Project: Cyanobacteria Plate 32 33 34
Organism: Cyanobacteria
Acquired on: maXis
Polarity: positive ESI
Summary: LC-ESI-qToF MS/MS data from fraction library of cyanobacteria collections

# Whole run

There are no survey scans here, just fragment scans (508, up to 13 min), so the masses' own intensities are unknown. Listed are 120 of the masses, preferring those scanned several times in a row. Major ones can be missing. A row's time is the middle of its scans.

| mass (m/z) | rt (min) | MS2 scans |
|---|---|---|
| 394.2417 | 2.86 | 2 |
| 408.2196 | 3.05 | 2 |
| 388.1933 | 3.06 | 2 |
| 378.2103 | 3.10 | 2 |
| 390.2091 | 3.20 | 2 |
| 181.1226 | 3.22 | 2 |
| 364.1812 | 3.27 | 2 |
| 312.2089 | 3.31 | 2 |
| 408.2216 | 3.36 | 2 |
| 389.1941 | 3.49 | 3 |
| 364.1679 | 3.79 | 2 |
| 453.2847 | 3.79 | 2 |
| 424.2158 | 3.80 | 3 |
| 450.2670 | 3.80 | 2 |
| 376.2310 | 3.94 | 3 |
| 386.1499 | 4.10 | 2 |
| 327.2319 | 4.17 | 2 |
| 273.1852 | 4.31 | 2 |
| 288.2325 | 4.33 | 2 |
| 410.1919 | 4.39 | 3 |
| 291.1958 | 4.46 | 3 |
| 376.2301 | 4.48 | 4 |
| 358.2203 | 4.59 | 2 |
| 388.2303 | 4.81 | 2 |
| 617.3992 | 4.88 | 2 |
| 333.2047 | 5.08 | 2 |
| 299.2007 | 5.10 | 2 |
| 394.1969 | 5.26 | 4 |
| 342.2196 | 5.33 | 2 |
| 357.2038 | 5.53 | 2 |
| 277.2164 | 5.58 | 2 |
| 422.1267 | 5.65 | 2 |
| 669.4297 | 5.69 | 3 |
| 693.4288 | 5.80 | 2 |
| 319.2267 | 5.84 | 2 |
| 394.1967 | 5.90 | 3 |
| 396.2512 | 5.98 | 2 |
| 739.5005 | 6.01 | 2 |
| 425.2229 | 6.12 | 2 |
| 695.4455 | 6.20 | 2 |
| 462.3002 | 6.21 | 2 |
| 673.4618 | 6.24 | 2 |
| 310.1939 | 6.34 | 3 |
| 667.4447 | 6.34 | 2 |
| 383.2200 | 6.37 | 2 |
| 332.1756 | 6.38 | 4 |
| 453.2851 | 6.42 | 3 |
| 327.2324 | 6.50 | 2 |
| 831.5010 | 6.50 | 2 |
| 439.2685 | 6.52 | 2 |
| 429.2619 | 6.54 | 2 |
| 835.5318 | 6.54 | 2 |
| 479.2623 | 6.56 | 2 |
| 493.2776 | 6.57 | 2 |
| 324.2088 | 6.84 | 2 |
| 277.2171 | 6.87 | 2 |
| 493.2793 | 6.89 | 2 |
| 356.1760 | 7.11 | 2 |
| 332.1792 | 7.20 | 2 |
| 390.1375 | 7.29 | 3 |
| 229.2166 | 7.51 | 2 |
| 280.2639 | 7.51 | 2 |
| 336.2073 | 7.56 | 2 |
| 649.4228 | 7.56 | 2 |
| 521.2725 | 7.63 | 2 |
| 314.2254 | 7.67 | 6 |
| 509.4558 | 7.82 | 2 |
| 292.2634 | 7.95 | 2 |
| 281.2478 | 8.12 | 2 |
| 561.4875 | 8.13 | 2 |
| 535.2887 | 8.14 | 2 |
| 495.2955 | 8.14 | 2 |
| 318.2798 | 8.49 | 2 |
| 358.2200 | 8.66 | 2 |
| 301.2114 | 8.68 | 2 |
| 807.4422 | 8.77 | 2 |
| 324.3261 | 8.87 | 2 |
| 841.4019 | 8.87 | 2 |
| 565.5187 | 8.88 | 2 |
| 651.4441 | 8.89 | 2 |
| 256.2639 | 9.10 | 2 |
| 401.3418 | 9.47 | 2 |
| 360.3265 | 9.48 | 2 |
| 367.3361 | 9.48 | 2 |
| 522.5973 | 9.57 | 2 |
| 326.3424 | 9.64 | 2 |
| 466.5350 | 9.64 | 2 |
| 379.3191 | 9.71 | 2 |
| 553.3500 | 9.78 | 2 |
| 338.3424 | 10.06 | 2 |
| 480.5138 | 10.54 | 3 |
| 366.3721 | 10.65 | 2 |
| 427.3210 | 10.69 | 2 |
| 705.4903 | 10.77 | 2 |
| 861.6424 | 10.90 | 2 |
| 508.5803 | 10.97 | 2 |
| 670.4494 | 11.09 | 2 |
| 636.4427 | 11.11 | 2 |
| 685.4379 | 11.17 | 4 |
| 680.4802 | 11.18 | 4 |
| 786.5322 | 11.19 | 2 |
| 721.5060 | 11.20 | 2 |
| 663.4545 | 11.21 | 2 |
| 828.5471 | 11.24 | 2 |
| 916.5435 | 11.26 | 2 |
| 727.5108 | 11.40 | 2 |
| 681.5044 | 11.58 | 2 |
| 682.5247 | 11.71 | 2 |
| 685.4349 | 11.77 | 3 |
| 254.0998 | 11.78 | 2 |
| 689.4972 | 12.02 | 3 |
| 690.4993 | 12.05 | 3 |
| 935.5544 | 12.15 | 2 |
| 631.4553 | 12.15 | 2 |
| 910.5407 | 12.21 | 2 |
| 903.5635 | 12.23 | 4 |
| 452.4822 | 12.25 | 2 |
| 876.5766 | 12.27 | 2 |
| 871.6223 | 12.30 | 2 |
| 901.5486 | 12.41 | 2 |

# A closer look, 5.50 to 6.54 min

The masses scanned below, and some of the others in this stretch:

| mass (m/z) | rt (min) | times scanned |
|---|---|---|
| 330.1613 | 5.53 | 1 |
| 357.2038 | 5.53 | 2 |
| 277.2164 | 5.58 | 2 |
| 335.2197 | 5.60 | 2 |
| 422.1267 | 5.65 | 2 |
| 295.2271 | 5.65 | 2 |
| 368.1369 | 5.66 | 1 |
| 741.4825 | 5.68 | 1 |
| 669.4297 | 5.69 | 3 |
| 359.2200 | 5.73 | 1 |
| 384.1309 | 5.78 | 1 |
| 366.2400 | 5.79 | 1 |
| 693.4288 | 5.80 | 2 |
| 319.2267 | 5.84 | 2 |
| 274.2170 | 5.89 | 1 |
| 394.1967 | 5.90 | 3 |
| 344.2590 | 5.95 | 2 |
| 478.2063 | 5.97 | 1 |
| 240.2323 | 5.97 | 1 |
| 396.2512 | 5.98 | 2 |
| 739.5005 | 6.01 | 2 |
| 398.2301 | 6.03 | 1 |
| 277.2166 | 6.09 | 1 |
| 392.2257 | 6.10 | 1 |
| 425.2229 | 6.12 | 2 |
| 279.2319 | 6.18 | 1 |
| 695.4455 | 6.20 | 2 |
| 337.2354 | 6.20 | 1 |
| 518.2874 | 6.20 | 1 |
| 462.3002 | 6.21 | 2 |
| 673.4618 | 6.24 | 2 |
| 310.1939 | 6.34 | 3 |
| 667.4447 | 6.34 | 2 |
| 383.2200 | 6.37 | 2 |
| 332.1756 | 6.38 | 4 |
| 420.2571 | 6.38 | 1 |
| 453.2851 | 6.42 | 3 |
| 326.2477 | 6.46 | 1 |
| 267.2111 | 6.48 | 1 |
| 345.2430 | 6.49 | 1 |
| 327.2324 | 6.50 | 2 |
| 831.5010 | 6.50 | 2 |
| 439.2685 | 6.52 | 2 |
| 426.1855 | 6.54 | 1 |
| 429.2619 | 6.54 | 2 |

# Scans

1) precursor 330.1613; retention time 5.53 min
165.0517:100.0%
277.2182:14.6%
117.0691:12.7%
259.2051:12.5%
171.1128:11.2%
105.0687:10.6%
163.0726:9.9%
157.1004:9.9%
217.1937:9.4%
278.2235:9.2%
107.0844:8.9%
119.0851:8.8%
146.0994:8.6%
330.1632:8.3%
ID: Small ions: 157.1004 C12H13+, 119.0851 C9H11+, 117.0691 C9H9+. Formula: undetermined. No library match.

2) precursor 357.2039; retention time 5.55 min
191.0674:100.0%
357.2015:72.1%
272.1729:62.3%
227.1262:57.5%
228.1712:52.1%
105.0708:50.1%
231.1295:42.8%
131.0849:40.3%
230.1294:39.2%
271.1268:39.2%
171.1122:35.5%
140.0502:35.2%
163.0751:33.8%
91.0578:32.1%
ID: Ion formula probably C20H30NaO4+. Estimated probability 0.66.
Fragment ions:
357.2015 = C20H30NaO4+ (precursor)
272.1729 = C16H25NaO2+•
230.1294 = C15H18O2+•
191.0674 = C9H12NaO3+ (C11H18O lost)
163.0751 = C10H11O2+ (C10H19NaO2 lost)
131.0849 = C10H11+
105.0708 = C8H9+
Chance of each structure for C20H30O4 [M+Na]+:
Prostaglandin J2, CCCCCC(O)C=CC1C(=O)C=CC1CC=CCCCC(=O)O (0.06)
delta-12-PGJ2 (LMFA03010020), CCCCCC(O)CC=C1C(=O)C=CC1CC=CCCCC(=O)O (0.05)
not listed (0.89)

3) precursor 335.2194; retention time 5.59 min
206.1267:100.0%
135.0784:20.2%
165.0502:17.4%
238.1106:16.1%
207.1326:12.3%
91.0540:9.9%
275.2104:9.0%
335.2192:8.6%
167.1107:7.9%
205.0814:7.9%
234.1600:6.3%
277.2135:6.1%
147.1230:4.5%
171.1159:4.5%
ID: Likely formula C18H32O4 ([M+Na]+, ion C18H32NaO4+). Estimated probability 0.73.
Fragment ions:
335.2192 = C18H32NaO4+ (precursor)
277.2135 = C16H30NaO2+ (C2H2O2 lost)
171.1159 = C13H15+
135.0784 = C7H12NaO+
91.0540 = C7H7+

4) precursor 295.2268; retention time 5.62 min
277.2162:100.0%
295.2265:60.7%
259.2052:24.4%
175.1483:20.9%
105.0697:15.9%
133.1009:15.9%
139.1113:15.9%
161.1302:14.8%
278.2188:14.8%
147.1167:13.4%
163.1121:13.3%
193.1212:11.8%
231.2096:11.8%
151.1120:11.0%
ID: The ion is C18H31O3+. Estimated probability 1.00.
Fragment ions:
295.2265 = C18H31O3+ (precursor)
277.2162 = C18H29O2+ (H2O lost)
259.2052 = C18H27O+ (2 H2O lost)
231.2096 = C17H27+ (CH2O2 + H2O lost)
193.1212 = C12H17O2+ (C6H14O lost)
175.1483 = C13H19+ (C5H12O3 lost)
163.1121 = C11H15O+ (C7H16O2 lost)
151.1120 = C10H15O+ (C8H16O2 lost)
147.1167 = C11H15+ (C7H16O3 lost)
139.1113 = C9H15O+ (C9H16O2 lost)
133.1009 = C10H13+ (C8H18O3 lost)
105.0697 = C8H9+ (C10H22O3 lost)

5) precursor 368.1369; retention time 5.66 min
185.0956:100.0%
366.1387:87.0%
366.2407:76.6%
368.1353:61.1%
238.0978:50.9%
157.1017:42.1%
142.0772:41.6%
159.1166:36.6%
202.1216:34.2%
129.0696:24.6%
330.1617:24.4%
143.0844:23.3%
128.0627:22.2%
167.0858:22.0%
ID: Small ions: 159.1166 C12H15+, 157.1017 C12H13+, 129.0696 C10H9+. Formula: undetermined. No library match.

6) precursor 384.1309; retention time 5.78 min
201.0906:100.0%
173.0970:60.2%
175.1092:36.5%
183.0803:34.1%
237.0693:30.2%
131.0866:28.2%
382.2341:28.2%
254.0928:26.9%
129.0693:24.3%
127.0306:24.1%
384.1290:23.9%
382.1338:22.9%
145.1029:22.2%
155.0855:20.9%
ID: Small ions: 155.0855 C12H11+, 129.0693 C10H9+. Formula: undetermined. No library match.

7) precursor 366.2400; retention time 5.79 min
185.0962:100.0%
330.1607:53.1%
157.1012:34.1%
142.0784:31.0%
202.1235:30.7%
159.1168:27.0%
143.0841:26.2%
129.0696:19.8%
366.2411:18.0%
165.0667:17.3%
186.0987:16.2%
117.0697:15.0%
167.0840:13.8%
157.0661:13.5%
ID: Small ions: 159.1168 C12H15+, 157.1012 C12H13+, 129.0696 C10H9+, 117.0697 C9H9+. Formula: undetermined. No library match.

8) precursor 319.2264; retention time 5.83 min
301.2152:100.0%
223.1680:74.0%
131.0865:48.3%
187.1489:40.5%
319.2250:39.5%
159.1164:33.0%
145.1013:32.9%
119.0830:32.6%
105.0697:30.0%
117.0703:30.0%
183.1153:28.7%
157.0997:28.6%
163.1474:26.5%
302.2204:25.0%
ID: The ion is C20H31O3+. Estimated probability 0.99.
Fragment ions:
319.2250 = C20H31O3+ (precursor)
301.2152 = C20H29O2+ (H2O lost)
223.1680 = C14H23O2+ (C6H8O lost)
187.1489 = C14H19+ (C6H12O3 lost)
163.1474 = C12H19+ (C8H12O3 lost)
159.1164 = C12H15+ (C8H16O3 lost)
145.1013 = C11H13+ (C9H18O3 lost)
131.0865 = C10H11+ (C10H20O3 lost)
117.0703 = C9H9+
105.0697 = C8H9+

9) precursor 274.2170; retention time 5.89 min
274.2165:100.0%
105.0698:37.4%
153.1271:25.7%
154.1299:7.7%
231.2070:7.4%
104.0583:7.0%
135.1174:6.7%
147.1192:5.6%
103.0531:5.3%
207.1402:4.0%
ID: Ion formula probably C18H28NO+. Estimated probability 0.84.
Fragment ions:
274.2165 = C18H28NO+ (precursor)
153.1271 = C10H17O+ (C8H11N lost)
135.1174 = C10H15+ (C8H13NO lost)
105.0698 = C8H9+ (C10H19NO lost)
103.0531 = C8H7+ (C10H21NO lost)

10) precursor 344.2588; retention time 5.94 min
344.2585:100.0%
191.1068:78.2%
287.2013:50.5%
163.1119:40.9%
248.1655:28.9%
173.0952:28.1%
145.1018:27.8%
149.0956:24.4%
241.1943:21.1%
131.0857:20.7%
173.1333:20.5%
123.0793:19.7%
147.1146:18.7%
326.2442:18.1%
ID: Ion formula probably C22H34NO2+. Estimated probability 0.59.
Fragment ions:
344.2585 = C22H34NO2+ (precursor)
287.2013 = C19H27O2+ (C3H7N lost)
248.1655 = C15H22NO2+ (C7H12 lost)
241.1943 = C18H25+ (C4H9NO2 lost)
191.1068 = C12H15O2+ (C10H19N lost)
173.1333 = C13H17+ (C9H17NO2 lost)
173.0952 = C12H13O+ (C10H21NO lost)
163.1119 = C11H15O+ (C11H19NO lost)
149.0956 = C10H13O+ (C12H21NO lost)
145.1018 = C11H13+ (C11H21NO2 lost)
131.0857 = C10H11+
123.0793 = C8H11O+

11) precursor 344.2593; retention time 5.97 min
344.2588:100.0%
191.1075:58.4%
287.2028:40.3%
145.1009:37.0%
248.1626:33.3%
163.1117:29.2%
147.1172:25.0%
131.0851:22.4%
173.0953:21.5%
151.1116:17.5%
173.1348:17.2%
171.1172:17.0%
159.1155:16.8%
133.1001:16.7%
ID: Ion formula probably C22H34NO2+. Estimated probability 0.59.
Fragment ions:
344.2588 = C22H34NO2+ (precursor)
248.1626 = C15H22NO2+ (C7H12 lost)
191.1075 = C12H15O2+ (C10H19N lost)
173.0953 = C12H13O+ (C10H21NO lost)
171.1172 = C13H15+ (C9H19NO2 lost)
163.1117 = C11H15O+ (C11H19NO lost)
151.1116 = C10H15O+ (C12H19NO lost)
147.1172 = C11H15+ (C11H19NO2 lost)
145.1009 = C11H13+ (C11H21NO2 lost)
133.1001 = C10H13+
131.0851 = C10H11+

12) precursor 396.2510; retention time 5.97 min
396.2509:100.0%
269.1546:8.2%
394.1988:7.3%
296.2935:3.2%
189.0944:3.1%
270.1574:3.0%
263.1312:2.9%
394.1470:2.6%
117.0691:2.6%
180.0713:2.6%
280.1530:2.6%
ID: The ion is C23H35NNaO3+. Another ion of the same compound would help confirm this.

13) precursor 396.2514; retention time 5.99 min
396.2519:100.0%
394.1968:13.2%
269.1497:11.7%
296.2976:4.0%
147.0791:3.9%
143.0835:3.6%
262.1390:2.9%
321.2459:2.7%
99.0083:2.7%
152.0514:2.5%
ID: The ion is C23H35NNaO3+. Another ion of the same compound would help confirm this.

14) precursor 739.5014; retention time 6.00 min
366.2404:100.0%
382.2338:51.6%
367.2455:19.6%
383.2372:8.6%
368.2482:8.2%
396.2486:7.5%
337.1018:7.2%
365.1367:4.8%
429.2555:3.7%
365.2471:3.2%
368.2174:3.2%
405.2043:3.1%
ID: Ranked ion formulas (unconfirmed): C41H71O11+, score 0.18. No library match.

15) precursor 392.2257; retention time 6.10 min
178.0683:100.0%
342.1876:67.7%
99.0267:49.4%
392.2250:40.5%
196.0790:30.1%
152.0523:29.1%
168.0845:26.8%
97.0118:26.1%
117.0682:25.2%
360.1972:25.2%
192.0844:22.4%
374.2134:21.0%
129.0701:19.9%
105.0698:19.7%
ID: The ion is C22H34NO3S+. Estimated probability 0.96.
Fragment ions:
392.2250 = C22H34NO3S+ (precursor)
374.2134 = C22H32NO2S+ (H2O lost)
360.1972 = C21H30NO2S+ (CH4O lost)
342.1876 = C21H28NOS+
196.0790 = C10H14NOS+ (C12H20O2 lost)
192.0844 = C11H14NS+
178.0683 = C10H12NS+
168.0845 = C9H14NS+
152.0523 = C8H10NS+
129.0701 = C10H9+
105.0698 = C8H9+
99.0267 = C5H7S+

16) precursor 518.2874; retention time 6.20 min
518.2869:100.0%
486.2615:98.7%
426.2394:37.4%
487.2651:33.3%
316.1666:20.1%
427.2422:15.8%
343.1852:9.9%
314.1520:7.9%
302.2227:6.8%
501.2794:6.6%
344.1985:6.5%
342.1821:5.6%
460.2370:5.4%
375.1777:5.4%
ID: Precursor loses CH4O to 486.2615. Ranked ion formulas (unconfirmed): C27H40N3O7+, score 0.26. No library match.

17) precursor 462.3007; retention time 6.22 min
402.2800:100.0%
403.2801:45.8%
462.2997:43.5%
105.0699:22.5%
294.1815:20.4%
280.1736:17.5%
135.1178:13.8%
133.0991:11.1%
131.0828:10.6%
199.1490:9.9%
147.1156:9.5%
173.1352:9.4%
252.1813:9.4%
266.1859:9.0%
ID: Precursor loses C2H4O2 to 402.2800. Small ions: 135.1178 C10H15+, 105.0699 C8H9+. Formula: undetermined. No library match.

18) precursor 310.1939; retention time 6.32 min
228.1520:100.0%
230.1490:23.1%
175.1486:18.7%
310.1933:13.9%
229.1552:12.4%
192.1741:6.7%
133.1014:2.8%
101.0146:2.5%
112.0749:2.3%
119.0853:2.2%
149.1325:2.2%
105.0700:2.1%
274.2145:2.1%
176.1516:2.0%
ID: [M+H]+ of C18H28ClNO; probably Janthielamide, CC(C)=CC(=O)NCCC(C)C=CCC(C)C=CC=CCl or a near isomer. Estimated probability 0.79. Class: Fatty Acyls.
Fragment ions:
310.1933 = C18H29ClNO+ (precursor)
228.1520 = C13H23ClN+ (C5H6O lost)
192.1741 = C13H22N+ (C5H7ClO lost)
175.1486 = C13H19+ (C5H10ClNO lost)

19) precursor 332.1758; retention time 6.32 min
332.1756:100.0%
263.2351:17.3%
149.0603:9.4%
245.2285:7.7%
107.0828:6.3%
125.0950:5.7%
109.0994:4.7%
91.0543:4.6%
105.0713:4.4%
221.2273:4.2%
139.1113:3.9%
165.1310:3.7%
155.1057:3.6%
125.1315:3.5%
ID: Appears at about the same time as scan 18, and together they fit one molecule, C18H28ClNO, as [M+H]+ there and [M+Na]+ here. That would make the ion C18H28ClNNaO+.

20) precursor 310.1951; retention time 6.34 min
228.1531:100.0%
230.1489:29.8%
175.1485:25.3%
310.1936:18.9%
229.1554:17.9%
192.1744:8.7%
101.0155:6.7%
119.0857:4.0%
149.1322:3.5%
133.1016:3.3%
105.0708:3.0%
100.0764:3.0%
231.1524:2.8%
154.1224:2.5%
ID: The ion is C18H29ClNO+.

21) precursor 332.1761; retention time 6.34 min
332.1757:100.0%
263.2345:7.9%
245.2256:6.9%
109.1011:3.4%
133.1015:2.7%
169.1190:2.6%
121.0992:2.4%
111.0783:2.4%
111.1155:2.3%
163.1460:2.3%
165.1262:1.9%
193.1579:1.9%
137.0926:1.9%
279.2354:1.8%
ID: Comes out with scan 18, and the two masses fit one molecule, C18H28ClNO, as [M+H]+ there and [M+Na]+ here. So this ion is probably C18H28ClNNaO+.

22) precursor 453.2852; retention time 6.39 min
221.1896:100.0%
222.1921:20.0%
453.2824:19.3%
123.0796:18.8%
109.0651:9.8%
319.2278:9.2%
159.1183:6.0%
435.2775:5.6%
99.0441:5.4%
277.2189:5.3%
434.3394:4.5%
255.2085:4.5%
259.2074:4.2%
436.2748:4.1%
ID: Ion formula probably C25H41O7+. This scan alone may not settle the call. Estimated probability 0.76.
Fragment ions:
453.2824 = C25H41O7+ (precursor)
319.2278 = C20H31O3+ (C5H10O4 lost)
221.1896 = C15H25O+
123.0796 = C8H11O+
109.0651 = C7H9O+
99.0441 = C5H7O2+

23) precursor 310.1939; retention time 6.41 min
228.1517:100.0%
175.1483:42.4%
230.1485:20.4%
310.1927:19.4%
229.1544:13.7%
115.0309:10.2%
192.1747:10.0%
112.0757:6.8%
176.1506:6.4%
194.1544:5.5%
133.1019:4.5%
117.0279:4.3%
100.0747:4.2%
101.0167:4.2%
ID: The ion is C18H29ClNO+. Estimated probability 0.98. Class: Fatty Acyls.
Fragment ions:
310.1927 = C18H29ClNO+ (precursor)
228.1517 = C13H23ClN+ (C5H6O lost)
194.1544 = C12H20NO+ (C6H9Cl lost)
192.1747 = C13H22N+ (C5H7ClO lost)
175.1483 = C13H19+ (C5H10ClNO lost)
133.1019 = C10H13+ (C8H16ClNO lost)
115.0309 = C6H8Cl+ (C12H21NO lost)
112.0757 = C6H10NO+ (C12H19Cl lost)
100.0747 = C5H10NO+

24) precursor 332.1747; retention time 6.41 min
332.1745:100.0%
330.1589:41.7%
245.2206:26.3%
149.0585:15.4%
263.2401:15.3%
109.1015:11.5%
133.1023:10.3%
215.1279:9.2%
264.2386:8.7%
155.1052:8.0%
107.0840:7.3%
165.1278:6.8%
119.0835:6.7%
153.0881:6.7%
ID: Comes out with scan 18, and together they fit one molecule, C18H28ClNO, as [M+H]+ there and [M+Na]+ here. That would make the ion C18H28ClNNaO+.

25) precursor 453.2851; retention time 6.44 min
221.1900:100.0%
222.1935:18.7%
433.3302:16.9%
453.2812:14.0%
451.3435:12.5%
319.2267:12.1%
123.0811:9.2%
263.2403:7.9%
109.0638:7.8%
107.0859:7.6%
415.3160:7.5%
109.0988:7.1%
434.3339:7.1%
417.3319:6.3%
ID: Ion formula probably C25H41O7+. Estimated probability 0.78.
Fragment ions:
453.2812 = C25H41O7+ (precursor)
319.2267 = C20H31O3+ (C5H10O4 lost)
221.1900 = C15H25O+
123.0811 = C8H11O+
109.0638 = C7H9O+
107.0859 = C8H11+

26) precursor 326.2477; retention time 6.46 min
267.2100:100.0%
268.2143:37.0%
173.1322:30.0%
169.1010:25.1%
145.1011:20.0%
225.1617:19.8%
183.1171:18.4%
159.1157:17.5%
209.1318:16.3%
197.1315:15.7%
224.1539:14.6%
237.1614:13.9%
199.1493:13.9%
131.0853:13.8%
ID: Ion formula probably C22H32NO+. Estimated probability 0.90.
Fragment ions:
267.2100 = C20H27+ (C2H5NO lost)
209.1318 = C16H17+ (C6H15NO lost)
199.1493 = C15H19+ (C7H13NO lost)
197.1315 = C15H17+ (C7H15NO lost)
183.1171 = C14H15+ (C8H17NO lost)
173.1322 = C13H17+ (C9H15NO lost)
169.1010 = C13H13+ (C9H19NO lost)
159.1157 = C12H15+ (C10H17NO lost)
145.1011 = C11H13+ (C11H19NO lost)
131.0853 = C10H11+ (C12H21NO lost)

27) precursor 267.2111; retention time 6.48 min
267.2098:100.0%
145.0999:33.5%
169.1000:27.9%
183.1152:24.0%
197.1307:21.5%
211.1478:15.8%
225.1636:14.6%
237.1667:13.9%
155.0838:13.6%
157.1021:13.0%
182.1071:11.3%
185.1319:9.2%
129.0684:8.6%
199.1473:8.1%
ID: The ion is C20H27+. Possibly formed in the source.

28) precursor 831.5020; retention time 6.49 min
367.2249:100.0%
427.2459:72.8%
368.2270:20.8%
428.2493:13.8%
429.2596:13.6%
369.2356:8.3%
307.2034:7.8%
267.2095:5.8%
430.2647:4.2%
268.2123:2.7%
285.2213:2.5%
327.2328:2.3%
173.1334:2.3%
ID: The ion is C48H72NaO10+. Estimated probability 0.99. Class: Prenol lipids.

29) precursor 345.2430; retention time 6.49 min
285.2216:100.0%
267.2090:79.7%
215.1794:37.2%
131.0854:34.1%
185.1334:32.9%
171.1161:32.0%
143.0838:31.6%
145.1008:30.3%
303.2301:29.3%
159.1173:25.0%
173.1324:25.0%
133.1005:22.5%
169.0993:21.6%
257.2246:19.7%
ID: The ion is C22H33O3+. Estimated probability 1.00.
Fragment ions:
303.2301 = C20H31O2+ (C2H2O lost)
285.2216 = C20H29O+ (C2H4O2 lost)
267.2090 = C20H27+ (C2H6O3 lost)
257.2246 = C19H29+ (C3H4O3 lost)
215.1794 = C16H23+ (C6H10O3 lost)
185.1334 = C14H17+ (C8H16O3 lost)
173.1324 = C13H17+ (C9H16O3 lost)
171.1161 = C13H15+ (C9H18O3 lost)
159.1173 = C12H15+ (C10H18O3 lost)
145.1008 = C11H13+
133.1005 = C10H13+
131.0854 = C10H11+

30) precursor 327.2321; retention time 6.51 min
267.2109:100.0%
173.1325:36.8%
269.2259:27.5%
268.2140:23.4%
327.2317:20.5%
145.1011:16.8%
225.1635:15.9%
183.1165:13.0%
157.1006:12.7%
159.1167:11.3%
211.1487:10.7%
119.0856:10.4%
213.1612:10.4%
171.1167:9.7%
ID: The ion is C22H31O2+. Estimated probability 1.00.
Fragment ions:
327.2317 = C22H31O2+ (precursor)
269.2259 = C20H29+ (C2H2O2 lost)
267.2109 = C20H27+ (C2H4O2 lost)
225.1635 = C17H21+ (C5H10O2 lost)
211.1487 = C16H19+ (C6H12O2 lost)
183.1165 = C14H15+ (C8H16O2 lost)
173.1325 = C13H17+ (C9H14O2 lost)
171.1167 = C13H15+ (C9H16O2 lost)
159.1167 = C12H15+ (C10H16O2 lost)
157.1006 = C12H13+ (C10H18O2 lost)
145.1011 = C11H13+ (C11H18O2 lost)
119.0856 = C9H11+

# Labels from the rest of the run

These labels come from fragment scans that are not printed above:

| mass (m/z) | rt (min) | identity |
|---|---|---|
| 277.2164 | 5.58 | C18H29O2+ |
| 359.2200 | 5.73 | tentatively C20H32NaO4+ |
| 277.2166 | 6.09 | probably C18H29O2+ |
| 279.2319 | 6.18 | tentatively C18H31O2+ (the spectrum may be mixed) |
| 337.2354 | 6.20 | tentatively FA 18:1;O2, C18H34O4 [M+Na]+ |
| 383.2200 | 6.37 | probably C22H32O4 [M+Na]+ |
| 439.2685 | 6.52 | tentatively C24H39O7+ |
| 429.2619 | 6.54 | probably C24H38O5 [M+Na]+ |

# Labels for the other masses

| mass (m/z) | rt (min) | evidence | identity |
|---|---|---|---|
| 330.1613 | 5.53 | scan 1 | not assigned |
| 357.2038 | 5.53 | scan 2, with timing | tentatively C20H30NaO4+, though it may just be [M+2Na-H]+ of the molecule that gives 335.2197 (C18H32O4) |
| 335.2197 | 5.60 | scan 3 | probably C18H32O4 [M+Na]+ |
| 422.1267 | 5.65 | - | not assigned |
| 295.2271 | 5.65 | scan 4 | C18H31O3+ |
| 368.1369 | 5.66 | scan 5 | not assigned |
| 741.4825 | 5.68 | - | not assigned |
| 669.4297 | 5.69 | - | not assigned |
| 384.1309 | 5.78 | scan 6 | not assigned |
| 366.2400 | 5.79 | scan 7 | not assigned |
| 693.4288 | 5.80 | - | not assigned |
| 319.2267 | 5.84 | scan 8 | C20H31O3+ |
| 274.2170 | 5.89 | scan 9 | tentatively C18H28NO+ |
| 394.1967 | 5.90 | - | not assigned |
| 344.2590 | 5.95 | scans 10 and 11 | tentatively C22H34NO2+ |
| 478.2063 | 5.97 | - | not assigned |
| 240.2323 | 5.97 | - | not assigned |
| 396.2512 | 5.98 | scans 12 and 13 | probably C23H35NNaO3+ |
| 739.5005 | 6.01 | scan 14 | not assigned |
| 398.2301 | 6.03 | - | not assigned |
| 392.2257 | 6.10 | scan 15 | C22H34NO3S+ |
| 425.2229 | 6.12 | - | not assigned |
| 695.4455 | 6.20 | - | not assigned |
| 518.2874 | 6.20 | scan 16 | not assigned |
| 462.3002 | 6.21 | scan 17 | not assigned |
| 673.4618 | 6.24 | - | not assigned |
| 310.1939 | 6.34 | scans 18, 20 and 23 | likely Janthielamide or an isomer, C18H28ClNO [M+H]+ |
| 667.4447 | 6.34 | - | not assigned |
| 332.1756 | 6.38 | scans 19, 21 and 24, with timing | probably [M+Na]+ of the molecule that gives 310.1939 (likely Janthielamide or an isomer) |
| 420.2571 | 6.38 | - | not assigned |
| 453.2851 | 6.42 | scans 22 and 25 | tentatively C25H41O7+ |
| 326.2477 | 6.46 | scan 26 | tentatively C22H32NO+ |
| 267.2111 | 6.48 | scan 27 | probably C20H27+ |
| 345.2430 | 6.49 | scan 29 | C22H33O3+ |
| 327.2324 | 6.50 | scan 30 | C22H31O2+ |
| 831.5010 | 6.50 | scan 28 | C48H72NaO10+ |
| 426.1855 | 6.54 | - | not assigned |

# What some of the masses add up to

- At 6.34 min, 2 masses probably come from one molecule, likely Janthielamide or an isomer (C18H28ClNO): 310.1939 [M+H]+ and 332.1756 [M+Na]+.